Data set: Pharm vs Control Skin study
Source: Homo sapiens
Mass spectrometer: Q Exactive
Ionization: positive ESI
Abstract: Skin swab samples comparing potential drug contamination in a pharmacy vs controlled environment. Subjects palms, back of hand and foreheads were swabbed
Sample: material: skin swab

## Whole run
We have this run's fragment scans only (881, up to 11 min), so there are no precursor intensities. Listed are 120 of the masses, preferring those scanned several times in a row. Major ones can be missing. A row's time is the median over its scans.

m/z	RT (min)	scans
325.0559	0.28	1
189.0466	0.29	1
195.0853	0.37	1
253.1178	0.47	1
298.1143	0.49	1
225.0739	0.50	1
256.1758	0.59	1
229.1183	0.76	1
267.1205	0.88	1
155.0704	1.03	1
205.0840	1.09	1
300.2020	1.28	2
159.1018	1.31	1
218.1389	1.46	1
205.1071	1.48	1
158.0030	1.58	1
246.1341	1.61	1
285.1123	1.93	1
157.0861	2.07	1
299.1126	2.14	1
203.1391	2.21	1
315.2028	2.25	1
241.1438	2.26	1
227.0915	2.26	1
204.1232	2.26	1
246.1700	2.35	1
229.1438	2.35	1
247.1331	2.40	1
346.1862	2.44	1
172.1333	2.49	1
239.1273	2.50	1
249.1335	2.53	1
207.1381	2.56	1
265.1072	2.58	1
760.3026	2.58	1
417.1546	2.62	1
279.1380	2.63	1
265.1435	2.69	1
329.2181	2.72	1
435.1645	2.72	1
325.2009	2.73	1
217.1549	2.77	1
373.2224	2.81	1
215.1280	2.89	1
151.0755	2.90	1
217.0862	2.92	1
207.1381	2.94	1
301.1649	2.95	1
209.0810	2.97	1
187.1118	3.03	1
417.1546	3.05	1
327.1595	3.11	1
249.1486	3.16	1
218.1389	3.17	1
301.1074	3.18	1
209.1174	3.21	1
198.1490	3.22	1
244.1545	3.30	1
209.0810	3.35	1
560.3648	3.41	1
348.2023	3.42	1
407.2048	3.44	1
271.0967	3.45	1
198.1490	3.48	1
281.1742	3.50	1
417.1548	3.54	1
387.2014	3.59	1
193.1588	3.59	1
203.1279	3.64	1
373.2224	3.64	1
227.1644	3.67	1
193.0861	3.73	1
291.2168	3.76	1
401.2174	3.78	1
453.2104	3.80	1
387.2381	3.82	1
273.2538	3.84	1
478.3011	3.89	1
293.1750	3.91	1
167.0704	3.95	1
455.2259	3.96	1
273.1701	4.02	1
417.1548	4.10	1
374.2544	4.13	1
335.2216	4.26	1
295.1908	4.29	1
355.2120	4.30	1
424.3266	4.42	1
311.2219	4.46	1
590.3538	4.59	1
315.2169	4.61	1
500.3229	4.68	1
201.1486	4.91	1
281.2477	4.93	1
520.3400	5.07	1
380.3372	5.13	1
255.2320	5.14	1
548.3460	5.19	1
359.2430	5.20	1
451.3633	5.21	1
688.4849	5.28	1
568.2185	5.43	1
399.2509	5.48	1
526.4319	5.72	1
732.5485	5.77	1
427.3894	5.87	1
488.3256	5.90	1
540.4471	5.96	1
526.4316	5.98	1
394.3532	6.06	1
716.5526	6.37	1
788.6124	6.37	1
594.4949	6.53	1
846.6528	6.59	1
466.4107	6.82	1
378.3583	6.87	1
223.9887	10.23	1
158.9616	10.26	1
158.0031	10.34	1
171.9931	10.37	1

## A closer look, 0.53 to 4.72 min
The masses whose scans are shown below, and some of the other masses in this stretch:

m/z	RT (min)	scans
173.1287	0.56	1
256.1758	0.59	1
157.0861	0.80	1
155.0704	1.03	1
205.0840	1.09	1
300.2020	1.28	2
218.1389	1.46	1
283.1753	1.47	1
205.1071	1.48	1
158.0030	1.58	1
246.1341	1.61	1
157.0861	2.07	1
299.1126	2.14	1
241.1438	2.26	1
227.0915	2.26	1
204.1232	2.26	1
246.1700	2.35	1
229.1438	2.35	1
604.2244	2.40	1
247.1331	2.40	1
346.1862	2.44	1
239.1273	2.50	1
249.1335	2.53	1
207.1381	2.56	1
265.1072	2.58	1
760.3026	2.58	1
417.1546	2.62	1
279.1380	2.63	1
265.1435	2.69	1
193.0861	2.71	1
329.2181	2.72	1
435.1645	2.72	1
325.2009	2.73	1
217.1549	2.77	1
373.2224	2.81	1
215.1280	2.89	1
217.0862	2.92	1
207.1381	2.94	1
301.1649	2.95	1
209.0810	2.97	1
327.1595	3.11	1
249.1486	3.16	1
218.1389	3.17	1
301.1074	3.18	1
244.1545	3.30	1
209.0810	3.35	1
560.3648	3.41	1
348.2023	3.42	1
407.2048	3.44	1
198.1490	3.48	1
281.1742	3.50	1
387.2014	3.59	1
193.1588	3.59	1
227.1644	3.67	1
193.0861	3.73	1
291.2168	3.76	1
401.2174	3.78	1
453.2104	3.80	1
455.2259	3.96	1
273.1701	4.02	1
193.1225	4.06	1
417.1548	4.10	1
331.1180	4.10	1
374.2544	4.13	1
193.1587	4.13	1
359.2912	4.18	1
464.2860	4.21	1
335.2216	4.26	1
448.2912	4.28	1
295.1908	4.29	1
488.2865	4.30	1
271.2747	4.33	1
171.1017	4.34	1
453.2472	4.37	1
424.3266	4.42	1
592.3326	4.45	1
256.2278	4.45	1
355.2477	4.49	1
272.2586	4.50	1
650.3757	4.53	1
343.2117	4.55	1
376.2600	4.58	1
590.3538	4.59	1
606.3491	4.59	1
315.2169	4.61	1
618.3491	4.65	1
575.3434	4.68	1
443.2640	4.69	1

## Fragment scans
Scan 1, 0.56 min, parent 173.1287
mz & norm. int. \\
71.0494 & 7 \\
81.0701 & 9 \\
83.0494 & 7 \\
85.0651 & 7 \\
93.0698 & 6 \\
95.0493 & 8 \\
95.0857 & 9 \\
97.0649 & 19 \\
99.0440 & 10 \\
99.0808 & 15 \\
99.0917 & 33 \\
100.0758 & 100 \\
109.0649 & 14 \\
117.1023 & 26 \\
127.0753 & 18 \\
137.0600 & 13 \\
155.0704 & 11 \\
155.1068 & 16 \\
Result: Fragment formulas: 127.0753 C7H11O2+, 117.1023 C5H13N2O+, 100.0758 C5H10NO+, 99.0917 C5H11N2+, 99.0808 C6H11O+, 97.0649 C6H9O+. C8H17N2O2+; most likely C8H16N2O2 as [M+H]+. No structure assigned. (p = 0.95). Likely class: Carboxylic acids and derivatives.
Possible structures for C8H16N2O2 [M+H]+ (probability): N-[2-(propanoylamino)ethyl]propanamide, CCC(=O)NCCNC(=O)CC: 0.08; CCC(=O)NCCCCNC=O (in silico): 0.07; something else: 0.85

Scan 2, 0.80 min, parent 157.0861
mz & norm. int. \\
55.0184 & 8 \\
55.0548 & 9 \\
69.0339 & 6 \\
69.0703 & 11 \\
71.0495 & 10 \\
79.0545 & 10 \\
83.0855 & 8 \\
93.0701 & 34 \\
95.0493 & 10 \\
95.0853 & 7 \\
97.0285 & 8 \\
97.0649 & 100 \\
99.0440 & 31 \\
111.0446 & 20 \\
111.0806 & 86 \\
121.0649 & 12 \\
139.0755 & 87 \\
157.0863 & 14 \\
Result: Assigned ions: 139.0755 C8H11O2+, 111.0806 C7H11O+, 97.0649 C6H9O+, 93.0701 C7H9+. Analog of Terrein (CC=CC1=CC(=O)C(O)C1O); mass difference +2.0157, +H2. That gives C8H12O3 ([M+H]+). The formula is firmer than the structure.

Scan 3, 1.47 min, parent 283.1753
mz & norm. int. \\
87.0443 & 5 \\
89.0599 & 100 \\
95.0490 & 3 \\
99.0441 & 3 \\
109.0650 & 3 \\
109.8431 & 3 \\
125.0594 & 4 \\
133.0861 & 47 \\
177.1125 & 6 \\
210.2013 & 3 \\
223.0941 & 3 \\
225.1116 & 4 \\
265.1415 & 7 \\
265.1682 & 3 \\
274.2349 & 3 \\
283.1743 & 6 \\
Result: Fragments: 177.1125 C8H17O4+, 133.0861 C6H13O3+, 89.0599 C4H9O2+, 87.0443 C4H7O2+. Composition C12H27O7+; not identified further. (p = 1.00) Likely class: Organooxygen compounds.

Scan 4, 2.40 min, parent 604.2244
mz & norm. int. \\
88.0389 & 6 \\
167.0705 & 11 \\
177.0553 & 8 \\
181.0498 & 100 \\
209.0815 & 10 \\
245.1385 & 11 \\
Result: Fragment formulas: 245.1385 C12H21O5+, 209.0815 C11H13O4+, 181.0498 C9H9O4+, 167.0705 C9H11O3+. Composition C26H38NO15+; not identified further. (p = 1.00) Likely class: Tannins.

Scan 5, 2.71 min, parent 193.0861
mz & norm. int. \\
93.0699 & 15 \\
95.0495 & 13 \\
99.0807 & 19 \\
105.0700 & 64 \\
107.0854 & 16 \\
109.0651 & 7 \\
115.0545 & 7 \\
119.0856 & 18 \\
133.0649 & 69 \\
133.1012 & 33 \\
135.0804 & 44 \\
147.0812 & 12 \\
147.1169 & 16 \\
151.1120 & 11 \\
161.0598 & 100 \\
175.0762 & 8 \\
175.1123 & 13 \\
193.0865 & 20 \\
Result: Peaks explained: 161.0598 C10H9O2+, 133.0649 C9H9O+, 105.0700 C8H9+. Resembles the [M+H-H2O]+ spectrum of Genipin (COC(=O)C1=COC(O)C2C(CO)=CCC12, m/z 209.0808); the precursor differs by -O. Ion formula C11H13O3+. Treat the relationship as a lead only.

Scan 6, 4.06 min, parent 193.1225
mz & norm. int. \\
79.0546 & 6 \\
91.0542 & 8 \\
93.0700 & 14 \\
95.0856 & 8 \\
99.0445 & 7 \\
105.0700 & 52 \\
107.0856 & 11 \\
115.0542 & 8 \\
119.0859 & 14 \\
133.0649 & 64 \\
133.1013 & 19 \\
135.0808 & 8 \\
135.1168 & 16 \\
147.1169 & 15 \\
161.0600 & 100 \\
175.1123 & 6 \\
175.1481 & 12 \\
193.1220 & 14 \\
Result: Losses from the precursor: CH2O2 to 147.1169, C2H4O2 to 133.1013. Fragment formulas: 133.0649 C9H9O+, 105.0700 C8H9+. Composition C12H17O2+; not identified further. (p = 0.99)

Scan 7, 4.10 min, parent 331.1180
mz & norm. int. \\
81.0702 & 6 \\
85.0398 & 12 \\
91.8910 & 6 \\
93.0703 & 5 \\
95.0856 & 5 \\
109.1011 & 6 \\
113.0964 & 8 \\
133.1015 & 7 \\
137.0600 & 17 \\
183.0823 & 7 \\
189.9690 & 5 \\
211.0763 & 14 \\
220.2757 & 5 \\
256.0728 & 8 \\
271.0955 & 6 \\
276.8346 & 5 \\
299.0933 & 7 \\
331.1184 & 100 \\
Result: Best ion formula, uncertain: C18H19O6+. A better scan would help confirm this. (p = 0.83)

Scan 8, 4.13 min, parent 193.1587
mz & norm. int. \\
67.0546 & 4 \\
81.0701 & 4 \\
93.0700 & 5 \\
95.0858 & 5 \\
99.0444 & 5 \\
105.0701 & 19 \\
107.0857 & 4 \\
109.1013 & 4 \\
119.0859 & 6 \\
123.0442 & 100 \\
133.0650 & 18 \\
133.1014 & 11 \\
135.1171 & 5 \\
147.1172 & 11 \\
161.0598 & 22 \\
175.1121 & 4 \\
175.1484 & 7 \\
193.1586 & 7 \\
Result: Losses from the precursor: C2H6O to 147.1172. Composition C13H21O+; not identified further. A better scan would help confirm this. Some main peaks are unassigned, so the spectrum may be mixed.

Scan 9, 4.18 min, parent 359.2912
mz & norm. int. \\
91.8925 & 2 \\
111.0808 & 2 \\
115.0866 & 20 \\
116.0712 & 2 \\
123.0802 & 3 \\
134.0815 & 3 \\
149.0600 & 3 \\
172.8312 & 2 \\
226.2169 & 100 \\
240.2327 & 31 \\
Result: Peaks explained: 240.2327 C15H30NO+, 226.2169 C14H28NO+, 115.0866 C5H11N2O+. C19H39N2O4+; most likely C19H38N2O4 as [M+H]+. No structure assigned. (p = 0.79)

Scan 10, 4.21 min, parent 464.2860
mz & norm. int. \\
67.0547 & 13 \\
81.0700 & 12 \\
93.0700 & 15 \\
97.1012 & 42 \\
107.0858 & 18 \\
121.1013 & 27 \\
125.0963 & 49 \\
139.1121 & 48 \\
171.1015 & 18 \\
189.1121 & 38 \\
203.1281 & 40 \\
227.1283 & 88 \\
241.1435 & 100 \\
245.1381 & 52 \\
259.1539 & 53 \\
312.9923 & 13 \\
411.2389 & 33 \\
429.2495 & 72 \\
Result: Losses from the precursor: H2O + NH3 to 429.2495. Fragments: 429.2495 C22H37O8+, 241.1435 C13H21O4+, 227.1283 C12H19O4+. Best ion formula, uncertain: C22H42NO9+.

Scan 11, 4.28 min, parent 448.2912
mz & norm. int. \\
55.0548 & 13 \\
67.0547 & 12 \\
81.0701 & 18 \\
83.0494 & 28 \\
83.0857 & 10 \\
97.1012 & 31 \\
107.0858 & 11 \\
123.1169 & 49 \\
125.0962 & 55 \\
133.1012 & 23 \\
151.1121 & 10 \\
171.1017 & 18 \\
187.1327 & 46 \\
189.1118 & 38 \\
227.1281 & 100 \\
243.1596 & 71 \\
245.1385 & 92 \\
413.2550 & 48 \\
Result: Losses from the precursor: H2O + NH3 to 413.2550. Peaks explained: 245.1385 C12H21O5+, 243.1596 C13H23O4+, 227.1281 C12H19O4+. Best ion formula, uncertain: C22H42NO8+.

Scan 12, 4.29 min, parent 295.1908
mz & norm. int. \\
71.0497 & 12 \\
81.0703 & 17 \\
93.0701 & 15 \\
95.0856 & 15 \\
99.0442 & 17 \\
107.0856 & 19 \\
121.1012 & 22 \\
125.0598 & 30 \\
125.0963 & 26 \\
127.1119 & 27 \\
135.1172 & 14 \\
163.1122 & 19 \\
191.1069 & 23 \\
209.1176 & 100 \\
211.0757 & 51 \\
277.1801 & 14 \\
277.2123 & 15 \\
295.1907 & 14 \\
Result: Losses from the precursor: H2O to 277.1801. Peaks explained: 209.1176 C12H17O3+, 191.1069 C12H15O2+, 127.1119 C8H15O+, 125.0963 C8H13O+, 125.0598 C7H9O2+, 121.1012 C9H13+. C17H27O4+; most likely C17H26O4 as [M+H]+. No structure assigned. (p = 0.86)

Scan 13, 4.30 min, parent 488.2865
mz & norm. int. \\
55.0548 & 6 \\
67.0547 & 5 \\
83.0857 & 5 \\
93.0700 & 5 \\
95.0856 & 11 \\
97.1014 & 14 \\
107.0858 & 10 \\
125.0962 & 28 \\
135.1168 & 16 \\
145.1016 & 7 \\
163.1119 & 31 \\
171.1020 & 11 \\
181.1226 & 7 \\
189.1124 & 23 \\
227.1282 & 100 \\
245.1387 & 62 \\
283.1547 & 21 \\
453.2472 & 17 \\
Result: Best ion formula, uncertain: C24H42NO9+. Another ion of the same compound would help confirm this. (p = 0.66)

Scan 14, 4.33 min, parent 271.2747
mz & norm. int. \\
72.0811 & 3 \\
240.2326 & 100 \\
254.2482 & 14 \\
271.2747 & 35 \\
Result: Losses from the precursor: NH3 to 254.2482, CH5N to 240.2326. Peaks explained: 254.2482 C16H32NO+, 240.2326 C15H30NO+. C16H35N2O+; most likely C16H34N2O as [M+H]+. No structure assigned. (p = 0.98)

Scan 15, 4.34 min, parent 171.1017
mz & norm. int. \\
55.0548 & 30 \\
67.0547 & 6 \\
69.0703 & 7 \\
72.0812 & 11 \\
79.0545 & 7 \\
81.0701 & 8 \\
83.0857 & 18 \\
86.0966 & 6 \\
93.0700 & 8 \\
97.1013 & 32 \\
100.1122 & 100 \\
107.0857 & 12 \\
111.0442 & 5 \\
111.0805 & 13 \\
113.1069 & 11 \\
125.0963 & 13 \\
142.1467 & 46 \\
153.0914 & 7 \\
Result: Losses from the precursor: CH2O2 to 125.0963, C2H4O2 to 111.0805, CH2O2 + H2O to 107.0857, C2H2O3 to 97.1013. Fragments: 97.1013 C7H13+, 55.0548 C4H7+. C9H15O3+; most likely C9H14O3 as [M+H]+. No structure assigned. Some main peaks are unassigned, so the spectrum may be mixed.

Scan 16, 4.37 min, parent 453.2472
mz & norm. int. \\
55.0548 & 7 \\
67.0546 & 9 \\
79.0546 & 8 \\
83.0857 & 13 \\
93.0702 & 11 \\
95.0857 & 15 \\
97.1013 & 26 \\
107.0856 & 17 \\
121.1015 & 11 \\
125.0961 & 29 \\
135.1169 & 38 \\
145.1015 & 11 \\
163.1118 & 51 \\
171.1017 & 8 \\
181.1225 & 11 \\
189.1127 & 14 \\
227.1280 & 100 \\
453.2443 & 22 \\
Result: Best ion formula, uncertain: C24H37O8+. Another ion of the same compound would help confirm this. (p = 0.80)

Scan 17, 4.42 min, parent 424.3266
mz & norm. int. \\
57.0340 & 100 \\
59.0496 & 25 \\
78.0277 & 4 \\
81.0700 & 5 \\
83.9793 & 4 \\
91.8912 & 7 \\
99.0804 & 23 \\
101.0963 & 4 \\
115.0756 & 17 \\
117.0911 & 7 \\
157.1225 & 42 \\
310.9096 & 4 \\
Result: Assigned product ions: 157.1225 C9H17O2+, 59.0496 C3H7O+, 57.0340 C3H5O+. Tentatively C=CCOCC(C)OCC(C)OCC(C)OCC(C)OCC(C)OCC(C)O (C21H42O7, [M+NH4]+). (p = 0.61). Likely class: Organooxygen compounds.
Possible structures for C21H42O7 [M+NH4]+ (probability): C=CCOCC(C)OCC(C)OCC(C)OCC(C)OCC(C)OCC(C)O: 0.61; C=CCOC(C)COC(C)COC(C)COC(C)COC(C)COC(C)CO (in silico): 0.03; something else: 0.36

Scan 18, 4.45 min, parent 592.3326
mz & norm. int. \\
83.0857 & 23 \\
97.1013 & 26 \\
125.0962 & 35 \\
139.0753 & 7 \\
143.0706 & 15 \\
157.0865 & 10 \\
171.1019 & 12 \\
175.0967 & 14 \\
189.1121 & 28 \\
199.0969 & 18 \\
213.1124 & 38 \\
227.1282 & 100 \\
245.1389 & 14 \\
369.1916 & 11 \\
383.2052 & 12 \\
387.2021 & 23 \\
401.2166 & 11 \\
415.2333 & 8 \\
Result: Assigned product ions: 227.1282 C12H19O4+, 213.1124 C11H17O4+, 189.1121 C9H17O4+, 125.0962 C8H13O+, 97.1013 C7H13+, 83.0857 C6H11+. Best ion formula, uncertain: C28H50NO12+.

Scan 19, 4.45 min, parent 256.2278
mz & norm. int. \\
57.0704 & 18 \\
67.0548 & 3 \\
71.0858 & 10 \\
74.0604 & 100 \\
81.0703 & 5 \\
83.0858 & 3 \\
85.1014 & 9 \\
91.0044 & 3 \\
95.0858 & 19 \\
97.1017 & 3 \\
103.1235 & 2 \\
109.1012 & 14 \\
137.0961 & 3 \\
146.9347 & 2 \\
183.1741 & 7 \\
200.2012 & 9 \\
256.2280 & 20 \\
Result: C15H30NO2+; most likely C15H29NO2 as [M+H]+. No structure assigned. (p = 0.71)

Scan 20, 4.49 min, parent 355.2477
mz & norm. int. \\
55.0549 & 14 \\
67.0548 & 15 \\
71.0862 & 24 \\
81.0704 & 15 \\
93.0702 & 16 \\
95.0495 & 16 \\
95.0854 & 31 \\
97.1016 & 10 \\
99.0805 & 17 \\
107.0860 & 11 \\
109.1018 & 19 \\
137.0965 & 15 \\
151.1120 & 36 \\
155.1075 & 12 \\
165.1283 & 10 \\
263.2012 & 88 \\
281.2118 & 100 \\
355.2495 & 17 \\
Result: Peaks explained: 281.2118 C17H29O3+, 263.2012 C17H27O2+, 151.1120 C10H15O+, 109.1018 C8H13+, 95.0854 C7H11+, 71.0862 C5H11+. C20H35O5+; most likely C20H34O5 as [M+H]+. No structure assigned. (p = 0.77)

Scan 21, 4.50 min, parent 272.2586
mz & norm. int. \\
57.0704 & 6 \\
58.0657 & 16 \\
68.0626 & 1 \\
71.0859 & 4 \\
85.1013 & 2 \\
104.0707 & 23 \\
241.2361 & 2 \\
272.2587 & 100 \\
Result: Assigned product ions: 104.0707 C4H10NO2+, 58.0657 C3H8N+. [M+H]+ of C16H33NO2; probably 2-(Dodecyldimethylammonio)acetate, CCCCCCCCCCCC[N+](C)(C)CC(=O)[O-] or a near isomer. (p = 0.82) Likely class: Carboxylic acids and derivatives.

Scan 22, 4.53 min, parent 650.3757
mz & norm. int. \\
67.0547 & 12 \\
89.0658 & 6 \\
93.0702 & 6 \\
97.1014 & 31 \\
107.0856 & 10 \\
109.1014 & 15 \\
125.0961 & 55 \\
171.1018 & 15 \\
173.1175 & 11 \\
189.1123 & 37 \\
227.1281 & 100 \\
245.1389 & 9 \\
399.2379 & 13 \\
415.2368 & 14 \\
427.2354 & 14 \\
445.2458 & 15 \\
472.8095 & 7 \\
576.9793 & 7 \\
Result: Peaks explained: 227.1281 C12H19O4+, 189.1123 C9H17O4+, 171.1018 C9H15O3+, 125.0961 C8H13O+, 109.1014 C8H13+, 97.1014 C7H13+. Best ion formula, uncertain: C31H56NO13+.

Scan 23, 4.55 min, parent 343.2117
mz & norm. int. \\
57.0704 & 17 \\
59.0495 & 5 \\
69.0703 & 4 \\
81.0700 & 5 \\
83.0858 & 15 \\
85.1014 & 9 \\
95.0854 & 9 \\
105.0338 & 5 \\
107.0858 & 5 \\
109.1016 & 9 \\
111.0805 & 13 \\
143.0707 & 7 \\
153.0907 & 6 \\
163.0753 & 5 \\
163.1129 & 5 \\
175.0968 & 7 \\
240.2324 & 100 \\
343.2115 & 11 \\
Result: Composition C18H31O6+; not identified further. A better scan would help confirm this. Some main peaks are unassigned, so the spectrum may be mixed.

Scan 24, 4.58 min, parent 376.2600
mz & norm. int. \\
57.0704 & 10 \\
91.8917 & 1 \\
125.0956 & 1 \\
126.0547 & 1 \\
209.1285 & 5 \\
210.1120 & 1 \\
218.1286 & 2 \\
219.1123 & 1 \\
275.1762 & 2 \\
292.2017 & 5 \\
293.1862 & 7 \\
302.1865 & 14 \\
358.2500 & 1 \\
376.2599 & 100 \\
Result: Fragments: 302.1865 C17H24N3O2+, 293.1862 C16H25N2O3+, 57.0704 C4H9+. [M+H]+ of C21H33N3O3, probably CC(C)(C)C(=O)Nc1cc(NC(=O)C(C)(C)C)cc(NC(=O)C(C)(C)C)c1. (p = 0.74). Likely class: Benzene and substituted derivatives.
Possible structures for C21H33N3O3 [M+H]+ (probability): CC(C)(C)C(=O)Nc1cc(NC(=O)C(C)(C)C)cc(NC(=O)C(C)(C)C)c1: 0.74; something else: 0.26

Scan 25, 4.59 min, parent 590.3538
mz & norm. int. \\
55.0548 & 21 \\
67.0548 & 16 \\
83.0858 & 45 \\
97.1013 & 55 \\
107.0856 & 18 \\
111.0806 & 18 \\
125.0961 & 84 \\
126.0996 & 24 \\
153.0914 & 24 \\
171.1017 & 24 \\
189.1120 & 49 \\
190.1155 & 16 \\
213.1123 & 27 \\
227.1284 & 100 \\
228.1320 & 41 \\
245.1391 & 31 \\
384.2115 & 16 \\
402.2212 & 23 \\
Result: Small ions: 171.1017 C9H15O3+, 153.0914 C9H13O2+, 125.0961 C8H13O+, 97.1013 C7H13+, 83.0858 C6H11+. No formula scored well. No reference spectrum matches.

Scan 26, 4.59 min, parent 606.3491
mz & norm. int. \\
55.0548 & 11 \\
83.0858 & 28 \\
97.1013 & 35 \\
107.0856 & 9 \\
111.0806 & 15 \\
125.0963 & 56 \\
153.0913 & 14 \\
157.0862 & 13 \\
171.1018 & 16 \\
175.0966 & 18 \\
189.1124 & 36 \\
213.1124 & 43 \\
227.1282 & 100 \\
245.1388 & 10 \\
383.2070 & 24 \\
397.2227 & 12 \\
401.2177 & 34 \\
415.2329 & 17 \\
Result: Fragments: 401.2177 C20H33O8+, 227.1282 C12H19O4+, 213.1124 C11H17O4+, 189.1124 C9H17O4+, 125.0963 C8H13O+, 97.1013 C7H13+. Best ion formula, uncertain: C29H52NO12+.

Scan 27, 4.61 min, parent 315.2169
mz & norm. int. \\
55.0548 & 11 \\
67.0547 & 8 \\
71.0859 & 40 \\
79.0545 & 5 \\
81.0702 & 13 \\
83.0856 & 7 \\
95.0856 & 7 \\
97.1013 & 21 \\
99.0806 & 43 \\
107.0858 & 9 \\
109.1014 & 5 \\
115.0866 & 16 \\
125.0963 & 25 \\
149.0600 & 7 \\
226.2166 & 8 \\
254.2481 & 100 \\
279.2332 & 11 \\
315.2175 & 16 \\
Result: Composition C17H31O5+; not identified further. Another ion of the same compound would help confirm this. (p = 0.94)

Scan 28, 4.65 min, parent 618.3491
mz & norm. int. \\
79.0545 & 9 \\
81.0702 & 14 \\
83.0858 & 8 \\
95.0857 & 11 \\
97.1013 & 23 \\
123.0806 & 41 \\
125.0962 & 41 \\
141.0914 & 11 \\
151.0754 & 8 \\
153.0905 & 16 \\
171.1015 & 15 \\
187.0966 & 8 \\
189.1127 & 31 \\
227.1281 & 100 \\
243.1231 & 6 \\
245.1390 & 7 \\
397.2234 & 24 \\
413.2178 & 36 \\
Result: Best ion formula, uncertain: C30H52NO12+. Another ion of the same compound would help confirm this. (p = 0.85)

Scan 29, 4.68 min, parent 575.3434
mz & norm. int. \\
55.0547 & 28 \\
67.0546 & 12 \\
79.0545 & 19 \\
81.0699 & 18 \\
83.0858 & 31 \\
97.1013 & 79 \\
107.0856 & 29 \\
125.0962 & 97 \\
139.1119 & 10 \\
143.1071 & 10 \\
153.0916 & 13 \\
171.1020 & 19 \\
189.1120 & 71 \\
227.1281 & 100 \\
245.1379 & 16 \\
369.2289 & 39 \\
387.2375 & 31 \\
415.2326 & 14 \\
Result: Fragment formulas: 227.1281 C12H19O4+, 189.1120 C9H17O4+, 125.0962 C8H13O+, 97.1013 C7H13+. Best ion formula, uncertain: C29H51O11+.

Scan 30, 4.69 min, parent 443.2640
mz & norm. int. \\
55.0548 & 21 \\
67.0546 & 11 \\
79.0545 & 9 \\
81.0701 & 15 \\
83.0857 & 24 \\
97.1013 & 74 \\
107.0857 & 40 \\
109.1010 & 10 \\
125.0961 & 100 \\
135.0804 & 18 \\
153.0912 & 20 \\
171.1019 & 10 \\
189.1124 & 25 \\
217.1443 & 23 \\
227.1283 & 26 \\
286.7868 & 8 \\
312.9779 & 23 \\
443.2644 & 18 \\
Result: Fragments: 227.1283 C12H19O4+, 189.1124 C9H17O4+, 125.0961 C8H13O+, 107.0857 C8H11+, 97.1013 C7H13+, 83.0857 C6H11+. Best ion formula, uncertain: C23H39O8+. (p = 0.78)

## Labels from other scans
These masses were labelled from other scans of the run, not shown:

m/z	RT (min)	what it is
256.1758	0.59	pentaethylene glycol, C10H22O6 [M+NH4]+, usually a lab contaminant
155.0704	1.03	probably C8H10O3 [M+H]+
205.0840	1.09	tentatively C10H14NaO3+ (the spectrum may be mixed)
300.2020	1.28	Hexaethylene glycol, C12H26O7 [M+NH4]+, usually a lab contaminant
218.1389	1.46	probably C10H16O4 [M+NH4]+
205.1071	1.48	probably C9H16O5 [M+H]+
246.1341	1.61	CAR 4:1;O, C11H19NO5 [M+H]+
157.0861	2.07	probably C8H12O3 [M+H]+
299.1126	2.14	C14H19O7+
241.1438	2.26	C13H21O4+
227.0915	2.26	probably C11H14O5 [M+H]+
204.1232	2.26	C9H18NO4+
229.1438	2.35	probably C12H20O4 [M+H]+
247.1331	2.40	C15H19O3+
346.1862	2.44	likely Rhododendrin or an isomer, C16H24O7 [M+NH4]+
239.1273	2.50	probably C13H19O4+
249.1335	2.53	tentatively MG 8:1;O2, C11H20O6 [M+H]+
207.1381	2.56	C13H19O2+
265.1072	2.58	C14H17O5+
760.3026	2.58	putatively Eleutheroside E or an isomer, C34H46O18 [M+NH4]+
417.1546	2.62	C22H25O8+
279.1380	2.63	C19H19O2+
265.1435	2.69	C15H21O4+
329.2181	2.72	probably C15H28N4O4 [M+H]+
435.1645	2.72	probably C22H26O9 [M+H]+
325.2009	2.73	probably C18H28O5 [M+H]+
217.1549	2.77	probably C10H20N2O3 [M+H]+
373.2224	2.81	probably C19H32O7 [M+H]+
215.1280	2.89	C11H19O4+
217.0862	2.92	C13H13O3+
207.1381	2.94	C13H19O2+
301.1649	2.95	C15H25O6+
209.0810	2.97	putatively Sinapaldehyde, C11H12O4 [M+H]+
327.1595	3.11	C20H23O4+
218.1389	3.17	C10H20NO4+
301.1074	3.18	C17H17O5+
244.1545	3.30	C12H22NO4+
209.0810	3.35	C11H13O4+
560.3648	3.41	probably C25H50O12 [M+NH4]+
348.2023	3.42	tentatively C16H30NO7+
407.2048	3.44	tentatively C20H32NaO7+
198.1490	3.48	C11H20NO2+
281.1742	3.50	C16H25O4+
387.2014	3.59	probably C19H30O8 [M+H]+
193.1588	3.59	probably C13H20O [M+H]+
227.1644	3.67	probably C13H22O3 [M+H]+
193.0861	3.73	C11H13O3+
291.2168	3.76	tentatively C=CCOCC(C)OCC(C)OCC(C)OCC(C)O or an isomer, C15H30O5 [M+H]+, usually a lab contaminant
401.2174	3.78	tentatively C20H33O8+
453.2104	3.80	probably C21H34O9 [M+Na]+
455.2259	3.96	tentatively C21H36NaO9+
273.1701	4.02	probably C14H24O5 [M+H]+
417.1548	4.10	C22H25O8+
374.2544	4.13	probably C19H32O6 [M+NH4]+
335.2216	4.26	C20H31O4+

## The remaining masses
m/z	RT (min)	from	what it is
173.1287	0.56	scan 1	probably C8H16N2O2 [M+H]+
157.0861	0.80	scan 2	probably C8H12O3 [M+H]+
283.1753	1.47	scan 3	C12H27O7+
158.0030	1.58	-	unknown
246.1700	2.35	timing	probably [M+NH4]+ of the molecule that gives 229.1438 (C12H20O4)
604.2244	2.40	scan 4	C26H38NO15+
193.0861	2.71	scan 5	C11H13O3+
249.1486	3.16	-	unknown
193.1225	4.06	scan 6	C12H17O2+
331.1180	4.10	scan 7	tentatively C18H19O6+
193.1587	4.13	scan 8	probably C13H21O+ (the spectrum may be mixed)
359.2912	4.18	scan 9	probably C19H38N2O4 [M+H]+
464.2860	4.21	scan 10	tentatively C22H42NO9+
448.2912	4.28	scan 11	tentatively C22H42NO8+
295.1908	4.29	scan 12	probably C17H26O4 [M+H]+
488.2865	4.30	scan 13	tentatively C24H42NO9+
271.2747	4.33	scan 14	probably C16H34N2O [M+H]+
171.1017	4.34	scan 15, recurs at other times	probably C9H14O3 [M+H]+ (the spectrum may be mixed) (perhaps background, or a peak's tail)
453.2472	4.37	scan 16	tentatively C24H37O8+
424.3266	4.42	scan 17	tentatively C=CCOCC(C)OCC(C)OCC(C)OCC(C)OCC(C)OCC(C)O, C21H42O7 [M+NH4]+, usually a lab contaminant
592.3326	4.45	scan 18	tentatively C28H50NO12+
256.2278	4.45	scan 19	probably C15H29NO2 [M+H]+
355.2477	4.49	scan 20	probably C20H34O5 [M+H]+
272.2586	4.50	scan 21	likely 2-(Dodecyldimethylammonio)acetate or an isomer, C16H33NO2 [M+H]+, usually a lab contaminant
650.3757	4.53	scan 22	tentatively C31H56NO13+
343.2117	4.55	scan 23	probably C18H31O6+ (the spectrum may be mixed)
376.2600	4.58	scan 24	likely CC(C)(C)C(=O)Nc1cc(NC(=O)C(C)(C)C)cc(NC(=O)C(C)(C)C)c1, C21H33N3O3 [M+H]+, usually a lab contaminant
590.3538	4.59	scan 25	unknown
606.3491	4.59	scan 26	tentatively C29H52NO12+
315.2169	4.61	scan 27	probably C17H31O5+
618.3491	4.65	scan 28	tentatively C30H52NO12+
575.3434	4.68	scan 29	tentatively C29H51O11+
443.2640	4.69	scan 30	tentatively C23H39O8+

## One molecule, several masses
- At 2.35 min, 2 masses probably come from one molecule, C12H20O4: 229.1438 [M+H]+ and 246.1700 [M+NH4]+.